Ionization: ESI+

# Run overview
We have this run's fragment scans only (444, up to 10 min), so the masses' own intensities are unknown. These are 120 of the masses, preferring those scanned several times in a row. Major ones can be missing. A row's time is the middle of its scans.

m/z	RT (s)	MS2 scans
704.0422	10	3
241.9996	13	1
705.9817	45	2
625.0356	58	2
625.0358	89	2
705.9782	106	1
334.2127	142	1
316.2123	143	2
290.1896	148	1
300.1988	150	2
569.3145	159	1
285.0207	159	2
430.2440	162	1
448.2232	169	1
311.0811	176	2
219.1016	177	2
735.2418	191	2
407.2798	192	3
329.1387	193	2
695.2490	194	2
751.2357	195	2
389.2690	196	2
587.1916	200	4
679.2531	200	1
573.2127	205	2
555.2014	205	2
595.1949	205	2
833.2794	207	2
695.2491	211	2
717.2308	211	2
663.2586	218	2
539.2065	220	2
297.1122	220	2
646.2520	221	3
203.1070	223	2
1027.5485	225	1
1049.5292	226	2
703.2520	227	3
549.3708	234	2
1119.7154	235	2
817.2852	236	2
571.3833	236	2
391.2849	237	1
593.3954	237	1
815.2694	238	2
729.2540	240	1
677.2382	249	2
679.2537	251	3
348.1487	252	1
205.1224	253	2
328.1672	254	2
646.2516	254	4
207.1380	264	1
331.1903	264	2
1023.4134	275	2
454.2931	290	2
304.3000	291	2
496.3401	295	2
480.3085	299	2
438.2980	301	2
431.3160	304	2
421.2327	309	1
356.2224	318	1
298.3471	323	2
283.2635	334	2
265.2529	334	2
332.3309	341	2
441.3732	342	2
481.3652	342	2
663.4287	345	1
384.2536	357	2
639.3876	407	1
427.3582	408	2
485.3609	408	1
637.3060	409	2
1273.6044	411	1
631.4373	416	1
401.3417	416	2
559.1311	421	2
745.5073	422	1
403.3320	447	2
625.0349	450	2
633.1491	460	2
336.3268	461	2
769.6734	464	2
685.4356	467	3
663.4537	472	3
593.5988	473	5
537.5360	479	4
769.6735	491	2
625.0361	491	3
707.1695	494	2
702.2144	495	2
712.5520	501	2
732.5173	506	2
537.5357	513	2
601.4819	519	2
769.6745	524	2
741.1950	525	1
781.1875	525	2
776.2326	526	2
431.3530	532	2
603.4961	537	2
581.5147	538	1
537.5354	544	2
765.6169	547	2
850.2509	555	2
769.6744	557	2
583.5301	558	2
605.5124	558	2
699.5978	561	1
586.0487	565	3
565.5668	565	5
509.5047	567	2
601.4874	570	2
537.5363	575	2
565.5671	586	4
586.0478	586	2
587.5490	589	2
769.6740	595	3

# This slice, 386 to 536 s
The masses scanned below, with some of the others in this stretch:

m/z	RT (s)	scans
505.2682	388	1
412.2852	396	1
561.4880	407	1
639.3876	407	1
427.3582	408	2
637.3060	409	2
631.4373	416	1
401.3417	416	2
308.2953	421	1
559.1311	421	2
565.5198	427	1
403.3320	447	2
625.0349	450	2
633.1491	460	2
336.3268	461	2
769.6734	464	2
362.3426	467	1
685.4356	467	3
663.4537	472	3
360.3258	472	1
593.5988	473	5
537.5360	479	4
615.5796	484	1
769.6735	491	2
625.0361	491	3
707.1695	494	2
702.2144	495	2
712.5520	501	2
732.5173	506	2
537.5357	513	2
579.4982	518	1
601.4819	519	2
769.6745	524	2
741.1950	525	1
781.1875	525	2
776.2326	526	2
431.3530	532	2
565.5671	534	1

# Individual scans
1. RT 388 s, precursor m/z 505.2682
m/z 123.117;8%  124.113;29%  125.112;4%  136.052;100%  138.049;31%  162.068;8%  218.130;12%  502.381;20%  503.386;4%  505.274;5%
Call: Small ions: 124.113 C8H14N+, 123.117 C9H15+.

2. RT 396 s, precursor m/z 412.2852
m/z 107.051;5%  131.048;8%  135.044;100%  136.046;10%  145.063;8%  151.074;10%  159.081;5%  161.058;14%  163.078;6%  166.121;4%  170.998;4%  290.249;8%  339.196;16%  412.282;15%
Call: The ion is C26H38NO3+. Likely class: Benzodioxoles. This scan alone may not settle the call.
Annotated peaks: 339.196 = C22H27O3+ loss of C4H11N; 159.081 = C11H11O+; 151.074 = C9H11O2+; 135.044 = C8H7O2+

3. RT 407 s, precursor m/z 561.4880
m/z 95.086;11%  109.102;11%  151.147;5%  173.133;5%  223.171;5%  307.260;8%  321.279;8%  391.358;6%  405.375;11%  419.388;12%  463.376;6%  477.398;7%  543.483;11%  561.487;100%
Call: Best ion formula, uncertain: C36H65O4+.

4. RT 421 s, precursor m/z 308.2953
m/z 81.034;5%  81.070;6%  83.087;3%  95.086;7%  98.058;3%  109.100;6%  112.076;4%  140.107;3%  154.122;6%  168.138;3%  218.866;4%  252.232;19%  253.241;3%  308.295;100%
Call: Probably FA 16:2 amide of isobutylamine, C20H37NO, as [M+H]+.
Annotated peaks: 308.295 = precursor; 252.232 = C16H30NO+ loss of C4H8; 168.138 = C10H18NO+ loss of C10H20; 154.122 = C9H16NO+ loss of C11H22; 140.107 = C8H14NO+ loss of C12H24; 112.076 = C6H10NO+ loss of C14H28; 95.086 = C7H11+; 81.070 = C6H9+; 81.034 = C5H5O+

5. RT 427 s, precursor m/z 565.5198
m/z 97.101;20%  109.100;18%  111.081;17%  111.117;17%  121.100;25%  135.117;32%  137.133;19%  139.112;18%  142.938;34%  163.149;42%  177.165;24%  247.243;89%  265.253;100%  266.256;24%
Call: The ion is C36H69O4+. This scan alone may not settle the call.
Annotated peaks: 265.253 = C18H33O+; 177.165 = C13H21+; 163.149 = C12H19+; 139.112 = C9H15O+; 137.133 = C10H17+; 135.117 = C10H15+; 121.100 = C9H13+; 111.117 = C8H15+; 111.081 = C7H11O+; 97.101 = C7H13+

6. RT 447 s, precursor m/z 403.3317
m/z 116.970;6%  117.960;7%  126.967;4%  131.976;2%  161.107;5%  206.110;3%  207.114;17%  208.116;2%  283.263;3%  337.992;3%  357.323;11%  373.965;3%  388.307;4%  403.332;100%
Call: Best ion formula, uncertain: C25H43N2O2+. This scan alone may not settle the call.

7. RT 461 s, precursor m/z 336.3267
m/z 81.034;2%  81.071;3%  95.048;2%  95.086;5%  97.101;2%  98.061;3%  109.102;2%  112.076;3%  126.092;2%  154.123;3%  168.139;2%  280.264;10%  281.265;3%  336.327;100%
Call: Probably FA 18:2 amide of isobutylamine, C22H41NO, as [M+H]+.
Annotated peaks: 336.327 = precursor; 280.264 = C18H34NO+ loss of C4H8; 168.139 = C10H18NO+ loss of C12H24; 154.123 = C9H16NO+ loss of C13H26; 126.092 = C7H12NO+; 112.076 = C6H10NO+; 109.102 = C8H13+; 98.061 = C5H8NO+; 97.101 = C7H13+; 95.086 = C7H11+; 95.048 = C6H7O+; 81.034 = C5H5O+

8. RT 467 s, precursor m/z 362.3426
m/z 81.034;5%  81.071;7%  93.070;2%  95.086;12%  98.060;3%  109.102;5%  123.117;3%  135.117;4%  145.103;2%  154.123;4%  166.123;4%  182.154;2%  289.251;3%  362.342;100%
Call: C24H44NO+; most likely C24H43NO as [M+H]+. No structure assigned.
Annotated peaks: 362.342 = precursor; 182.154 = C11H20NO+ loss of C13H24; 166.123 = C10H16NO+ loss of C14H28; 154.123 = C9H16NO+; 135.117 = C10H15+; 123.117 = C9H15+; 98.060 = C5H8NO+; 95.086 = C7H11+; 93.070 = C7H9+; 81.071 = C6H9+; 81.034 = C5H5O+

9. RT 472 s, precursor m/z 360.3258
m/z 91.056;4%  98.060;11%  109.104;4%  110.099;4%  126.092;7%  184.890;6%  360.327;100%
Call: Probably FA 20:3 amide of pyrrolidine, C24H41NO, as [M+H]+.
Annotated peaks: 360.327 = precursor; 126.092 = C7H12NO+; 98.060 = C5H8NO+

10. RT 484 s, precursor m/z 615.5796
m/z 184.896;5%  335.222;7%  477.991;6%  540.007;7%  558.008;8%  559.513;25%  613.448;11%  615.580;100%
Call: The ion is C38H76N2NaO2+. This ion alone may not settle the call.

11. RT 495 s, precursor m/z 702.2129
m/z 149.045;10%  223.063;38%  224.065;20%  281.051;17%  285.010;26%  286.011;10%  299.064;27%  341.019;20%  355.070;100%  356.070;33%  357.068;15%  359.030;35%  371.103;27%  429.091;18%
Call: Small ions: 149.045 C5H9O5+.

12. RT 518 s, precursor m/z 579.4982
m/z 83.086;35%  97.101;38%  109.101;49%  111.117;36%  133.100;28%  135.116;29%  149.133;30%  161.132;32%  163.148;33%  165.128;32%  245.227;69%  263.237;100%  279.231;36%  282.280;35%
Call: Best ion formula, uncertain: C36H67O5+.
Annotated peaks: 279.231 = C18H31O2+; 263.237 = C18H31O+; 245.227 = C18H29+; 165.128 = C11H17O+; 163.148 = C12H19+; 161.132 = C12H17+; 149.133 = C11H17+; 135.116 = C10H15+; 133.100 = C10H13+; 111.117 = C8H15+; 109.101 = C8H13+; 97.101 = C7H13+; 83.086 = C6H11+
Chance of each structure for C36H66O5 [M+H]+: CCCCCCC(O)CC=CCCCCCCCC(=O)OC(CC=CCCCCCCCC(=O)O)CCCCCC 0.16; CCCCCCC(O)CC=CCCCCCCCC(=O)OC(=O)CCCCCCCC=CCC(O)CCCCCC 0.07; CCCCCCC(CC=CCCCCCCCC(=O)O)OC(CC=CCCCCCCCC(=O)O)CCCCCC 0.05; 10-[(Z)-10-hydroxyoctadec-12-enoyl]oxyoctadec-12-enoic acid, CCCCCC=CCC(O)CCCCCCCCC(=O)OC(CC=CCCCCC)CCCCCCCCC(=O)O 0.03; none of these 0.69

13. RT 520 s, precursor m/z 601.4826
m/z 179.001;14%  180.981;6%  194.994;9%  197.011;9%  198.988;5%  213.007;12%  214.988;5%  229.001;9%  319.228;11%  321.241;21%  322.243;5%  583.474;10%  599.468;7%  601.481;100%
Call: Best ion formula, uncertain: C36H66NaO5+. This ion alone may not settle the call.

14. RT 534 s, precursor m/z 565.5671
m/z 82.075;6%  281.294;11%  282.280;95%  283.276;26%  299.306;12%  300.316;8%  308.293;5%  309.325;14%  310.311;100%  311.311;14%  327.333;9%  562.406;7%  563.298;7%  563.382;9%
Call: [M+H]+ of C36H72N2O2; probably N-[2-(hexadecanoylamino)ethyl]octadecanamide, CCCCCCCCCCCCCCCCCC(=O)NCCNC(=O)CCCCCCCCCCCCCCC or a near isomer.

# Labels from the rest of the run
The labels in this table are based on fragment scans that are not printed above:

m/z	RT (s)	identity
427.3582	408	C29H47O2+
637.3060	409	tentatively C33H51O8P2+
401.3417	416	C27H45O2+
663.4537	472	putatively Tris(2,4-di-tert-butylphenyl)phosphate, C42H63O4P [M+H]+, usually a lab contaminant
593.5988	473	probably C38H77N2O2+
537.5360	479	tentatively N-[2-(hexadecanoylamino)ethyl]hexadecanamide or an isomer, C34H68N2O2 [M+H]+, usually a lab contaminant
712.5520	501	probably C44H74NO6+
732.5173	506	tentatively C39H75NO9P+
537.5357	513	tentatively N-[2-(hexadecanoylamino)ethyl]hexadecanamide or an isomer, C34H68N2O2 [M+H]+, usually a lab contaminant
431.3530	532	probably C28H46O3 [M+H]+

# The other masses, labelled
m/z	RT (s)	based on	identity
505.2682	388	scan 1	unassigned
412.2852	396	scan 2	probably C26H38NO3+
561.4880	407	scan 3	tentatively C36H65O4+
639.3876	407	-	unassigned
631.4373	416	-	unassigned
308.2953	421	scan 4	likely FA 16:2 amide of isobutylamine, C20H37NO [M+H]+
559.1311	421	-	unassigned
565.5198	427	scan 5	probably C36H69O4+
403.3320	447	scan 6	tentatively C25H43N2O2+
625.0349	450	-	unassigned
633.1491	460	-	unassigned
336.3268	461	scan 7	likely FA 18:2 amide of isobutylamine, C22H41NO [M+H]+
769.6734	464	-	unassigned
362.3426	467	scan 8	probably C24H43NO [M+H]+
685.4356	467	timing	probably [M+Na]+ of the molecule that gives 663.4537 (putatively Tris(2,4-di-tert-butylphenyl)phosphate), usually a lab contaminant
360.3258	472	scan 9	likely FA 20:3 amide of pyrrolidine, C24H41NO [M+H]+
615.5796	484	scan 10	probably C38H76N2NaO2+
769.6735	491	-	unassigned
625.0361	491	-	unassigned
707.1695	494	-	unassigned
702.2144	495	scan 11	unassigned
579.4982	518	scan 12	tentatively C36H67O5+
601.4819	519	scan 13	tentatively C36H66NaO5+
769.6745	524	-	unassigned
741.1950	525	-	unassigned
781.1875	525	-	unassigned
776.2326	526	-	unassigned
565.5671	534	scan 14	likely N-[2-(hexadecanoylamino)ethyl]octadecanamide or an isomer, C36H72N2O2 [M+H]+, usually a lab contaminant

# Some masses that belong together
- At 472 s, 2 masses probably come from one molecule, putatively Tris(2,4-di-tert-butylphenyl)phosphate (C42H63O4P), usually a lab contaminant: 663.4537 [M+H]+ and 685.4356 [M+Na]+.